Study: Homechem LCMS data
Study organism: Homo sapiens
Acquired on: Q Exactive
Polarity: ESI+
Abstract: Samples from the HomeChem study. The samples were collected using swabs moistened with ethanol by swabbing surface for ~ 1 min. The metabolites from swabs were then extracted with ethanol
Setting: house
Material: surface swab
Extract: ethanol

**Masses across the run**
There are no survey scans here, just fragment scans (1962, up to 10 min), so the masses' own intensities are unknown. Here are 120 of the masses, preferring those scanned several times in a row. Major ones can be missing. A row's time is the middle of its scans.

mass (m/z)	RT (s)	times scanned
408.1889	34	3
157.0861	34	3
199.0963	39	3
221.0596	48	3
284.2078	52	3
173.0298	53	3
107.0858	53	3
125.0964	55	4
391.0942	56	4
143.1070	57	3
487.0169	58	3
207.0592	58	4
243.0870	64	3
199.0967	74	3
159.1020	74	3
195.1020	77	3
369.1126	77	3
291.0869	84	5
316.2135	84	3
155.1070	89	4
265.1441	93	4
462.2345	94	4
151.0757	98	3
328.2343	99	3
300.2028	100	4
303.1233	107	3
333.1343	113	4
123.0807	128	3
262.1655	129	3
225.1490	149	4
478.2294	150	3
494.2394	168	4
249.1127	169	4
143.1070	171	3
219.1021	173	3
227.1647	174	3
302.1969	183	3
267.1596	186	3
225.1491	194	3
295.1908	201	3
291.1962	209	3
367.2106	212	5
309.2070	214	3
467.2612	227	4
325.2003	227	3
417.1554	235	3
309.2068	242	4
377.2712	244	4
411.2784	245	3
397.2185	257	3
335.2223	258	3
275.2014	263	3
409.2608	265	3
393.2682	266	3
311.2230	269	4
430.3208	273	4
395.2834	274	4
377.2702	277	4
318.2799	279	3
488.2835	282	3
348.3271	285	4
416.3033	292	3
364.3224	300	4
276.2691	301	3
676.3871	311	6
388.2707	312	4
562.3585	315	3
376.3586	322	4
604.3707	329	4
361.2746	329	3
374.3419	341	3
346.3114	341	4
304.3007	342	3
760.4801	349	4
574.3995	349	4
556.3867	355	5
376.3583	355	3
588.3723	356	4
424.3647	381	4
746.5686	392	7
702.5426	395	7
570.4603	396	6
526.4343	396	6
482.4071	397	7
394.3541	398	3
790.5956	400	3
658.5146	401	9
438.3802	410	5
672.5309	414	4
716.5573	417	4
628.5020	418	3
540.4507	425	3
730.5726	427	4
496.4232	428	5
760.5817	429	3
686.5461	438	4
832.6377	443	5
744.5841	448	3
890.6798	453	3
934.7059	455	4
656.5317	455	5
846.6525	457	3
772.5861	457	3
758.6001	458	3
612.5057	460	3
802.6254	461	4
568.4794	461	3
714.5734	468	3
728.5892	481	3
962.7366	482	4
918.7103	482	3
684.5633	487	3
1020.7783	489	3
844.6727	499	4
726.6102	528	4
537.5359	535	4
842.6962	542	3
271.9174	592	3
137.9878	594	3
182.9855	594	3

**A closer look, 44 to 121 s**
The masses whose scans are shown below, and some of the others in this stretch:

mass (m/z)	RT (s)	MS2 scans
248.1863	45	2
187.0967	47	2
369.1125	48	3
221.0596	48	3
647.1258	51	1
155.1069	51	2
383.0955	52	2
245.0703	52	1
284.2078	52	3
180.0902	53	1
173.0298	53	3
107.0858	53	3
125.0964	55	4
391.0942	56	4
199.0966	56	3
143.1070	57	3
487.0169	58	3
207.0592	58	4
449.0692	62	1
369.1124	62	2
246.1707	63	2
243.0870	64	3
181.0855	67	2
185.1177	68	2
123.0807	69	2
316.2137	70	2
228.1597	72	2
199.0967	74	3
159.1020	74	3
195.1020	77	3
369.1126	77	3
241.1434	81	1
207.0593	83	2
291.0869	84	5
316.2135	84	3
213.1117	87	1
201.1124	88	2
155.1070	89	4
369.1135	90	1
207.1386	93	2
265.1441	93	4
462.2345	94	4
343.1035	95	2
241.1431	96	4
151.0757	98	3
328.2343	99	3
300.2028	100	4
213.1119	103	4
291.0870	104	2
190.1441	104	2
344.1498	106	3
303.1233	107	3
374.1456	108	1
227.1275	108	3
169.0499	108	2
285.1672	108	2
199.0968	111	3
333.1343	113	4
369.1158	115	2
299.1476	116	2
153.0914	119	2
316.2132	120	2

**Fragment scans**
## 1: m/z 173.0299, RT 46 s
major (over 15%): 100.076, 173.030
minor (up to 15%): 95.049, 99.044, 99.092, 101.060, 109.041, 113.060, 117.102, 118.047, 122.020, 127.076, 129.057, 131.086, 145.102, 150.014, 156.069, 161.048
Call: No confident formula. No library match.

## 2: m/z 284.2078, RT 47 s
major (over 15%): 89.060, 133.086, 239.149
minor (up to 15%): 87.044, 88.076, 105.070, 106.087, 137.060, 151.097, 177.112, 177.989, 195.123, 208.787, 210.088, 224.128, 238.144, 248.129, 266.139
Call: Tentatively 3,6,9,12,15-Pentaoxaheptadecan-1-ol, CCOCCOCCOCCOCCOCCO (C12H26O6, [M+NH4]+). (p = 0.53). Likely class: Organooxygen compounds.
Chance of each structure for C12H26O6 [M+NH4]+: 3,6,9,12,15-Pentaoxaheptadecan-1-ol, CCOCCOCCOCCOCCOCCO (53%); not listed (47%)
Peak assignments: m/z 239.149 C10H23O6+ (C2H7N lost); m/z 195.123 C8H19O5+ (C4H11NO lost); m/z 151.097 C6H15O4+ (C6H15NO2 lost); m/z 137.060 C8H9O2+; m/z 133.086 C6H13O3+; m/z 105.070 C8H9+; m/z 89.060 C4H9O2+; m/z 87.044 C4H7O2+

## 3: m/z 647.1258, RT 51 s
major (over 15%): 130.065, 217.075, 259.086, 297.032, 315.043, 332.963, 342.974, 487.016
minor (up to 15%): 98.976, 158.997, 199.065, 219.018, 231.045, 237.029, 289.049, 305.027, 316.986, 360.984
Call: By mass alone: 130.065 C9H8N+. Often a marker: 130.065 (indole methylene); isomers are possible. Ranked ion formulas (unconfirmed): C21H33N2O17P2+, score 0.10. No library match.

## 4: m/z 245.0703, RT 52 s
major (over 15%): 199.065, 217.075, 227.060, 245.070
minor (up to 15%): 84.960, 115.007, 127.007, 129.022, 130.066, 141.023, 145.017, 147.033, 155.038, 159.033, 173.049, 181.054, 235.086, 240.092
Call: Likely metal adduct ion. (p = 0.85)

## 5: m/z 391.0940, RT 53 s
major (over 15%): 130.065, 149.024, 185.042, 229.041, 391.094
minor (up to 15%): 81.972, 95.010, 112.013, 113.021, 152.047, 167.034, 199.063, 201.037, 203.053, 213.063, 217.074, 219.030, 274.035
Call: Ion C16H20N2NaO6S+, likely [M+Na]+ of C16H20N2O6S; structure open. (p = 0.93).
Chance of each structure for C16H20N2O6S [M+Na]+: 3-Indolylmethyldesulfoglucosinolate, OCC1OC(SC(Cc2c[nH]c3ccccc23)=NO)C(O)C(O)C1O (53%); OCC1OC(ON=C(S)Cc2c[nH]c3ccccc23)C(O)C(O)C1O (in silico) (3%); not listed (44%)
Peak assignments: m/z 391.094 C16H20N2NaO6S+ (precursor); m/z 229.041 C10H10N2NaOS+ (C6H10O5 lost); m/z 213.063 C10H10N2NaO2+ (C6H10O4S lost); m/z 199.063 C6H15O5S+ (C10H5N2NaO lost); m/z 167.034 C8H7O4+; m/z 152.047 C9H7NNa+; m/z 149.024 C8H5O3+; m/z 130.065 C9H8N+; m/z 113.021 C3H6NaO3+; m/z 95.010 C3H4NaO2+; m/z 81.972 CHNNaS+

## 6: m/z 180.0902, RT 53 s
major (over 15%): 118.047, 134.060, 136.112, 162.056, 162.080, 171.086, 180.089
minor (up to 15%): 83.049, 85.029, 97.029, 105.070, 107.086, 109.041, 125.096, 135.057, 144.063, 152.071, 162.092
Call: Mass differences fit H2O to 162.080. By mass alone: 152.071 C8H10NO2+, 107.086 C8H11+, 105.070 C8H9+. No confident formula. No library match.

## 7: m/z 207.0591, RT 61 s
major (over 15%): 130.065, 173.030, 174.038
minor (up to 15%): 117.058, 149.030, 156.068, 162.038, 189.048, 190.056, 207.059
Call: Ion formula C10H11N2OS+; adduct and structure open. (p = 1.00).
Peak assignments: m/z 207.059 C10H11N2OS+ (precursor); m/z 173.030 C10H7NS+•; m/z 162.038 C9H8NS+ (CH3NO lost); m/z 130.065 C9H8N+ (CH3NOS lost)

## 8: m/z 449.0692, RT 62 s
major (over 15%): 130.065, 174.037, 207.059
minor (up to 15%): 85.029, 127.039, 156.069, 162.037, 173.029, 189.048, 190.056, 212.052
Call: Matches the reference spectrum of Indolylmethyl glucosinolate. Formula C16H20N2O9S2, ion [M+H]+, structure O=S(=O)(O)ON=C(Cc1c[nH]c2ccccc12)SC1OC(CO)C(O)C(O)C1O.
Peak assignments: m/z 207.059 C10H11N2OS+; m/z 189.048 C10H9N2S+; m/z 174.037 C10H8NS+; m/z 162.037 C9H8NS+; m/z 130.065 C9H8N+ indolylmethyl (quinolinium); m/z 127.039 C6H7O3+; m/z 85.029 C4H5O2+

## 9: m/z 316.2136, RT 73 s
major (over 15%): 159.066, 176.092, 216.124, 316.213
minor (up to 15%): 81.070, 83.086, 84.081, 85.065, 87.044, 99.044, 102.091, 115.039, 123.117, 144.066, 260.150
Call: Tentatively COC(=O)CCC(=O)OCCN1C(C)(C)CC(O)CC1(C)C (C16H29NO5, [M+H]+). (p = 0.66).
Chance of each structure for C16H29NO5 [M+H]+: COC(=O)CCC(=O)OCCN1C(C)(C)CC(O)CC1(C)C (66%); C=C(CC(=O)OC)OOCCN1C(C)(C)CC(O)CC1(C)C (6%); COC(=O)CCC(=O)OCCN1C(C)(C)CCC(O)C1(C)C (3%); not listed (25%)
Peak assignments: m/z 316.213 C16H30NO5+ (precursor); m/z 216.124 C10H18NO4+ (C6H12O lost); m/z 176.092 C7H14NO4+ (C9H16O lost); m/z 159.066 C7H11O4+ (C9H19NO lost); m/z 123.117 C9H15+ (C7H15NO5 lost); m/z 115.039 C5H7O3+; m/z 102.091 C5H12NO+; m/z 99.044 C5H7O2+; m/z 87.044 C4H7O2+; m/z 85.065 C5H9O+; m/z 84.081 C5H10N+

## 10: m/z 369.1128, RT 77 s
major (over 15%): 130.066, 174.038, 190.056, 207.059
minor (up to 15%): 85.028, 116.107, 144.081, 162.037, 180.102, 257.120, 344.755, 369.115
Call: [M+H]+ of C16H20N2O6S, probably 3-Indolylmethyldesulfoglucosinolate, OCC1OC(SC(Cc2c[nH]c3ccccc23)=NO)C(O)C(O)C1O. (p = 0.76).
Chance of each structure for C16H20N2O6S [M+H]+: 3-Indolylmethyldesulfoglucosinolate, OCC1OC(SC(Cc2c[nH]c3ccccc23)=NO)C(O)C(O)C1O (76%); not listed (24%)
Peak assignments: m/z 369.115 C16H21N2O6S+ (precursor); m/z 257.120 C13H21O3S+ (C3N2O3 lost); m/z 207.059 C10H11N2OS+ (C6H10O5 lost); m/z 190.056 C10H10N2S+•; m/z 180.102 C10H14NO2+ (C6H7NO4S lost); m/z 174.038 C10H8NS+ (C6H13NO6 lost); m/z 162.037 C9H8NS+; m/z 144.081 C10H10N+; m/z 130.066 C9H8N+ indolylmethyl (quinolinium); m/z 116.107 C6H14NO+; m/z 85.028 C4H5O2+

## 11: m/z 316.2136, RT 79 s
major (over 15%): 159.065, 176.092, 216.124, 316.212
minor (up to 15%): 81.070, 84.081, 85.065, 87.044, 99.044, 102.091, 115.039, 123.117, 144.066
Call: Tentatively COC(=O)CCC(=O)OCCN1C(C)(C)CC(O)CC1(C)C (C16H29NO5, [M+H]+). (p = 0.66).
Chance of each structure for C16H29NO5 [M+H]+: COC(=O)CCC(=O)OCCN1C(C)(C)CC(O)CC1(C)C (66%); C=C(CC(=O)OC)OOCCN1C(C)(C)CC(O)CC1(C)C (6%); COC(=O)CCC(=O)OCCN1C(C)(C)CCC(O)C1(C)C (3%); not listed (25%)
Peak assignments: m/z 316.212 C16H30NO5+ (precursor); m/z 216.124 C10H18NO4+ (C6H12O lost); m/z 176.092 C7H14NO4+ (C9H16O lost); m/z 159.065 C7H11O4+ (C9H19NO lost); m/z 123.117 C9H15+ (C7H15NO5 lost); m/z 115.039 C5H7O3+; m/z 102.091 C5H12NO+; m/z 99.044 C5H7O2+; m/z 87.044 C4H7O2+; m/z 85.065 C5H9O+; m/z 84.081 C5H10N+

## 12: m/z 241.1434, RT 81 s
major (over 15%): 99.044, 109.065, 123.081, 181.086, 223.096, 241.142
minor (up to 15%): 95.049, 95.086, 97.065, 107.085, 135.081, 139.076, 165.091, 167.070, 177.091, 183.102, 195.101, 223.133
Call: Mass differences fit H2O to 223.133, C2H6O to 195.101, C6H10O4 to 95.086. By mass alone: 135.081 C9H11O+, 123.081 C8H11O+, 109.065 C7H9O+, 107.085 C8H11+, 99.044 C5H7O2+, 97.065 C6H9O+, 95.086 C7H11+, 95.049 C6H7O+. No confident formula. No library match.

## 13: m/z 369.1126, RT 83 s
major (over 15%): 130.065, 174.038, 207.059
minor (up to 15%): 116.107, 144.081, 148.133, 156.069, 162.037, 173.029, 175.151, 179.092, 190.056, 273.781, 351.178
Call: [M+H]+ of C16H20N2O6S, probably 3-Indolylmethyldesulfoglucosinolate, OCC1OC(SC(Cc2c[nH]c3ccccc23)=NO)C(O)C(O)C1O. (p = 0.76).
Chance of each structure for C16H20N2O6S [M+H]+: 3-Indolylmethyldesulfoglucosinolate, OCC1OC(SC(Cc2c[nH]c3ccccc23)=NO)C(O)C(O)C1O (76%); not listed (24%)
Peak assignments: m/z 207.059 C10H11N2OS+ (C6H10O5 lost); m/z 190.056 C10H10N2S+•; m/z 179.092 C7H15O5+ (C9H6N2OS lost); m/z 174.038 C10H8NS+ (C6H13NO6 lost); m/z 162.037 C9H8NS+; m/z 144.081 C10H10N+; m/z 130.065 C9H8N+ indolylmethyl (quinolinium); m/z 116.107 C6H14NO+

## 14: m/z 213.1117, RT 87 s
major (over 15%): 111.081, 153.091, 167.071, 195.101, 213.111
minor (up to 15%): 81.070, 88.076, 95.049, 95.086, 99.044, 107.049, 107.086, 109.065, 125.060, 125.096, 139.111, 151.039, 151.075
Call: Mass differences fit H2O to 195.101, C2H6O to 167.071, C2H4O2 to 153.091, C5H8O4 to 81.070. By mass alone: 125.096 C8H13O+, 125.060 C7H9O2+, 111.081 C7H11O+, 109.065 C7H9O+, 107.086 C8H11+, 107.049 C7H7O+, 99.044 C5H7O2+, 95.086 C7H11+, 95.049 C6H7O+, 88.076 C4H10NO+, 81.070 C6H9+. No confident formula. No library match.

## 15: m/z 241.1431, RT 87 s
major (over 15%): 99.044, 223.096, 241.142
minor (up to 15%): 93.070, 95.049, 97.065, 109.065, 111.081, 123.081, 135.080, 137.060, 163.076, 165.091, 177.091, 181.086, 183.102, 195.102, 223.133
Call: Mass differences fit H2O to 223.133, C2H6O to 195.102. By mass alone: 123.081 C8H11O+, 111.081 C7H11O+, 109.065 C7H9O+, 99.044 C5H7O2+, 97.065 C6H9O+, 95.049 C6H7O+, 93.070 C7H9+. No confident formula. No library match.

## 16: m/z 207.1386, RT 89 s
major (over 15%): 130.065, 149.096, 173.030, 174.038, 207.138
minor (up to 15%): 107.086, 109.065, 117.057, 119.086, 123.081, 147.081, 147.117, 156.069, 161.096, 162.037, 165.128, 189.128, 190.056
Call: Ion C13H19O2+, likely [M+H]+ of C13H18O2; structure open. Much of the strong signal is not assigned to this ion.

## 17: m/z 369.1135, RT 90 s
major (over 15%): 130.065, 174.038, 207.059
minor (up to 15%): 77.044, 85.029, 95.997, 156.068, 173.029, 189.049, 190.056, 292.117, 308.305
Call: [M+H]+ of C16H20N2O6S, probably 3-Indolylmethyldesulfoglucosinolate, OCC1OC(SC(Cc2c[nH]c3ccccc23)=NO)C(O)C(O)C1O. (p = 0.77).
Chance of each structure for C16H20N2O6S [M+H]+: 3-Indolylmethyldesulfoglucosinolate, OCC1OC(SC(Cc2c[nH]c3ccccc23)=NO)C(O)C(O)C1O (77%); not listed (23%)
Peak assignments: m/z 207.059 C10H11N2OS+ (C6H10O5 lost); m/z 190.056 C10H10N2S+•; m/z 189.049 C10H9N2S+ (C6H12O6 lost); m/z 174.038 C10H8NS+ (C6H13NO6 lost); m/z 130.065 C9H8N+ indolylmethyl (quinolinium); m/z 85.029 C4H5O2+

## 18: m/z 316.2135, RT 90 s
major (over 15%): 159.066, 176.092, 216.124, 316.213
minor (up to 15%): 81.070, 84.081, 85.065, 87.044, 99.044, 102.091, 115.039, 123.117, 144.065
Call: Tentatively COC(=O)CCC(=O)OCCN1C(C)(C)CC(O)CC1(C)C (C16H29NO5, [M+H]+). (p = 0.66).
Chance of each structure for C16H29NO5 [M+H]+: COC(=O)CCC(=O)OCCN1C(C)(C)CC(O)CC1(C)C (66%); C=C(CC(=O)OC)OOCCN1C(C)(C)CC(O)CC1(C)C (6%); COC(=O)CCC(=O)OCCN1C(C)(C)CCC(O)C1(C)C (3%); not listed (25%)
Peak assignments: m/z 316.213 C16H30NO5+ (precursor); m/z 216.124 C10H18NO4+ (C6H12O lost); m/z 176.092 C7H14NO4+ (C9H16O lost); m/z 159.066 C7H11O4+ (C9H19NO lost); m/z 123.117 C9H15+ (C7H15NO5 lost); m/z 115.039 C5H7O3+; m/z 102.091 C5H12NO+; m/z 99.044 C5H7O2+; m/z 87.044 C4H7O2+; m/z 85.065 C5H9O+; m/z 84.081 C5H10N+

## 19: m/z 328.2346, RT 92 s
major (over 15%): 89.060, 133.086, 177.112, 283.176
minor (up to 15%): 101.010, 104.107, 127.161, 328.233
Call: Tentatively CCOCCOCCOCCOCCOCCOCCO (C14H30O7, [M+NH4]+). (p = 0.63).
Chance of each structure for C14H30O7 [M+NH4]+: CCOCCOCCOCCOCCOCCOCCO (63%); not listed (37%)
Peak assignments: m/z 328.233 C14H34NO7+ (precursor); m/z 283.176 C12H27O7+ (C2H7N lost); m/z 177.112 C8H17O4+; m/z 133.086 C6H13O3+; m/z 89.060 C4H9O2+

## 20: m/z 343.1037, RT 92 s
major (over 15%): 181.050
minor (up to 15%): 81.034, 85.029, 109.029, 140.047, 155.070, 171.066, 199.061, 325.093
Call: [M+H-H2O]+ of C15H20O10; a weak lead is COc1cc(C(=O)OCC2OC(O)C(O)C(O)C2O)cc(OC)c1O or something close to it. (p = 0.59).
Peak assignments: m/z 325.093 C15H17O8+ (H2O lost); m/z 181.050 C9H9O4+ (C6H10O5 lost); m/z 155.070 C8H11O3+ (C7H8O6 lost); m/z 109.029 C6H5O2+; m/z 81.034 C5H5O+

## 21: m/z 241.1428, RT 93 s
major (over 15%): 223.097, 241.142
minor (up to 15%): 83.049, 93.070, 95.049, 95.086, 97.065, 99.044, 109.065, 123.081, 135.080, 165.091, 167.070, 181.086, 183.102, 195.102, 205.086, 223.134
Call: Mass differences fit C2H6O to 195.102, C6H10O4 to 95.086. By mass alone: 123.081 C8H11O+, 109.065 C7H9O+, 99.044 C5H7O2+, 97.065 C6H9O+, 95.086 C7H11+, 95.049 C6H7O+, 93.070 C7H9+, 83.049 C5H7O+. No confident formula. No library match.

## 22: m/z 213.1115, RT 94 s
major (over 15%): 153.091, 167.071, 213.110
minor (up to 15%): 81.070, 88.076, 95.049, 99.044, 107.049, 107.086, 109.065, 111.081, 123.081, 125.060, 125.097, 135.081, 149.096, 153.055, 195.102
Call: Mass differences fit H2O to 195.102, C2H6O to 167.071, C2H4O2 to 153.091, CH2O2 + H2O to 149.096. By mass alone: 153.055 C8H9O3+, 149.096 C10H13O+, 135.081 C9H11O+, 125.097 C8H13O+, 125.060 C7H9O2+, 123.081 C8H11O+, 111.081 C7H11O+, 109.065 C7H9O+, 107.086 C8H11+, 107.049 C7H7O+, 99.044 C5H7O2+, 95.049 C6H7O+, 88.076 C4H10NO+, 81.070 C6H9+. No confident formula. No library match.

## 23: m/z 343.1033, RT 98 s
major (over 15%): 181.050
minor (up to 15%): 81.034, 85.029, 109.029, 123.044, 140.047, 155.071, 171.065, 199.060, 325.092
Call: [M+H-H2O]+ of C15H20O10; a weak lead is COc1cc(C(=O)OCC2OC(O)C(O)C(O)C2O)cc(OC)c1O or something close to it. (p = 0.59).
Peak assignments: m/z 325.092 C15H17O8+ (H2O lost); m/z 181.050 C9H9O4+ (C6H10O5 lost); m/z 155.071 C8H11O3+ (C7H8O6 lost); m/z 109.029 C6H5O2+; m/z 85.029 C4H5O2+; m/z 81.034 C5H5O+

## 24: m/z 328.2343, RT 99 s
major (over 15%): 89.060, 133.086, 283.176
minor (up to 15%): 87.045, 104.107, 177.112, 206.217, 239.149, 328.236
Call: Tentatively CCOCCOCCOCCOCCOCCOCCO (C14H30O7, [M+NH4]+). (p = 0.63).
Chance of each structure for C14H30O7 [M+NH4]+: CCOCCOCCOCCOCCOCCOCCO (63%); not listed (37%)
Peak assignments: m/z 328.236 C14H34NO7+ (precursor); m/z 283.176 C12H27O7+ (C2H7N lost); m/z 239.149 C10H23O6+ (C4H11NO lost); m/z 177.112 C8H17O4+; m/z 133.086 C6H13O3+; m/z 89.060 C4H9O2+; m/z 87.045 C4H7O2+

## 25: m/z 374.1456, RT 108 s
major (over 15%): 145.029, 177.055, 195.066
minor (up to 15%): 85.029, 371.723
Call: [M+NH4]+ of C16H20O9; a weak lead is COc1cc(C=CC(=O)O)ccc1OC1OC(CO)C(O)C(O)C1O or something close to it. (p = 0.60).
Peak assignments: m/z 195.066 C10H11O4+ (C6H13NO5 lost); m/z 177.055 C10H9O3+ (C6H15NO6 lost); m/z 145.029 C9H5O2+; m/z 85.029 C4H5O2+

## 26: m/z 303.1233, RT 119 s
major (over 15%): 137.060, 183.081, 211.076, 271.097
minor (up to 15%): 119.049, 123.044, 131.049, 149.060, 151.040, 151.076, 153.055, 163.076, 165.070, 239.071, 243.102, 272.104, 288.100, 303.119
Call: Ion formula C17H19O5+; adduct and structure open. (p = 1.00).
Peak assignments: m/z 271.097 C16H15O4+ (CH4O lost); m/z 243.102 C15H15O3+ (C2H4O2 lost); m/z 239.071 C15H11O3+; m/z 211.076 C14H11O2+ (C3H8O3 lost); m/z 183.081 C13H11O+ (C4H8O4 lost); m/z 165.070 C13H9+ (C4H10O5 lost); m/z 163.076 C10H11O2+ (C7H8O3 lost); m/z 153.055 C8H9O3+ (C9H10O2 lost); m/z 151.076 C9H11O2+ (C8H8O3 lost); m/z 151.040 C8H7O3+ (C9H12O2 lost); m/z 149.060 C9H9O2+ (C8H10O3 lost); m/z 137.060 C8H9O2+ (C9H10O3 lost); m/z 131.049 C9H7O+ (C8H12O4 lost); m/z 123.044 C7H7O2+ (C10H12O3 lost); m/z 119.049 C8H7O+ (C9H12O4 lost)

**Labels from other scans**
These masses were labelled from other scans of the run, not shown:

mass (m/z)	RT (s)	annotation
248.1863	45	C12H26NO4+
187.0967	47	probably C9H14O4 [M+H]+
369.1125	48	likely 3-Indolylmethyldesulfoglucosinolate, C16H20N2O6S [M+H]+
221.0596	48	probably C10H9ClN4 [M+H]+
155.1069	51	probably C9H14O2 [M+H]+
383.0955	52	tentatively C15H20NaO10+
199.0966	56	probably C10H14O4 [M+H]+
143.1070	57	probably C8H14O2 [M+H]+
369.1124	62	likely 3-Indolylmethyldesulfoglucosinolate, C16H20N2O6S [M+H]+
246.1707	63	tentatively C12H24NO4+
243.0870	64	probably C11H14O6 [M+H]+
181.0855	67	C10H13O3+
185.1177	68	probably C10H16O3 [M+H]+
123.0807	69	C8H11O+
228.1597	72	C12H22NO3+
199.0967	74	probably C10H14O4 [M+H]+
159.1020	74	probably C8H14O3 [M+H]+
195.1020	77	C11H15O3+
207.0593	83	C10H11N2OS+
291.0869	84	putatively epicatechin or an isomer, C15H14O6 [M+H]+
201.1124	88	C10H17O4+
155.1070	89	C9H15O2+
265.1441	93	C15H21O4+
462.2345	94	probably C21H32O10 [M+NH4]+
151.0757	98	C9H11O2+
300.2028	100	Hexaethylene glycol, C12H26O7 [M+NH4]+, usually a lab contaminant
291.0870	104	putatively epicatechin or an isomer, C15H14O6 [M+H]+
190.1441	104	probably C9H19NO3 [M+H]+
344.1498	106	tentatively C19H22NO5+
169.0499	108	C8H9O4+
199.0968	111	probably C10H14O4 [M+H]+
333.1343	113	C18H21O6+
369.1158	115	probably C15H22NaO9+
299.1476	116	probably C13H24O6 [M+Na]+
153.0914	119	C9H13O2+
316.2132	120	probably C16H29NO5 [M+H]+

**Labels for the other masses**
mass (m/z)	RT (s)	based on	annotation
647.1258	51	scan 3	not assigned
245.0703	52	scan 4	probably a metal adduct ion
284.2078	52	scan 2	tentatively 3,6,9,12,15-Pentaoxaheptadecan-1-ol, C12H26O6 [M+NH4]+, usually a lab contaminant
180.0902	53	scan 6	not assigned
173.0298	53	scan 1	not assigned
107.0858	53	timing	probably [M+H-2H2O]+ of the molecule that gives 143.1070 (C8H14O2)
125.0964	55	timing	probably [M+H-H2O]+ of the molecule that gives 143.1070 (C8H14O2)
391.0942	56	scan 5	probably C16H20N2O6S [M+Na]+
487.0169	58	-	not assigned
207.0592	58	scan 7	C10H11N2OS+
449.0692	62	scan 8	putatively Indolylmethyl glucosinolate, C16H20N2O9S2 [M+H]+
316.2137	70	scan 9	tentatively COC(=O)CCC(=O)OCCN1C(C)(C)CC(O)CC1(C)C, C16H29NO5 [M+H]+, usually a lab contaminant
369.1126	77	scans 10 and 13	likely 3-Indolylmethyldesulfoglucosinolate, C16H20N2O6S [M+H]+
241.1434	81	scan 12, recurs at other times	not assigned (perhaps background, or a peak's tail)
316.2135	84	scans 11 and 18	tentatively COC(=O)CCC(=O)OCCN1C(C)(C)CC(O)CC1(C)C, C16H29NO5 [M+H]+, usually a lab contaminant
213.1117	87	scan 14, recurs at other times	not assigned (perhaps background, or a peak's tail)
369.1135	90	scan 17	likely 3-Indolylmethyldesulfoglucosinolate, C16H20N2O6S [M+H]+
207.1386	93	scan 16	probably C13H18O2 [M+H]+ (the spectrum may be mixed)
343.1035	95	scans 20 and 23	tentatively COc1cc(C(=O)OCC2OC(O)C(O)C(O)C2O)cc(OC)c1O or an isomer, C15H20O10 [M+H-H2O]+
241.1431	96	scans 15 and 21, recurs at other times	not assigned (perhaps background, or a peak's tail)
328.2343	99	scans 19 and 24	tentatively CCOCCOCCOCCOCCOCCOCCO, C14H30O7 [M+NH4]+, usually a lab contaminant
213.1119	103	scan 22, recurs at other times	not assigned (perhaps background, or a peak's tail)
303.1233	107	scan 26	C17H19O5+
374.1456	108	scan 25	tentatively COc1cc(C=CC(=O)O)ccc1OC1OC(CO)C(O)C(O)C1O or an isomer, C16H20O9 [M+NH4]+
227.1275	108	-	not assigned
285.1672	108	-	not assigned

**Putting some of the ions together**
- At 57 s, 3 masses probably come from one molecule, C8H14O2: 143.1070 [M+H]+, 125.0964 [M+H-H2O]+ and 107.0858 [M+H-2H2O]+.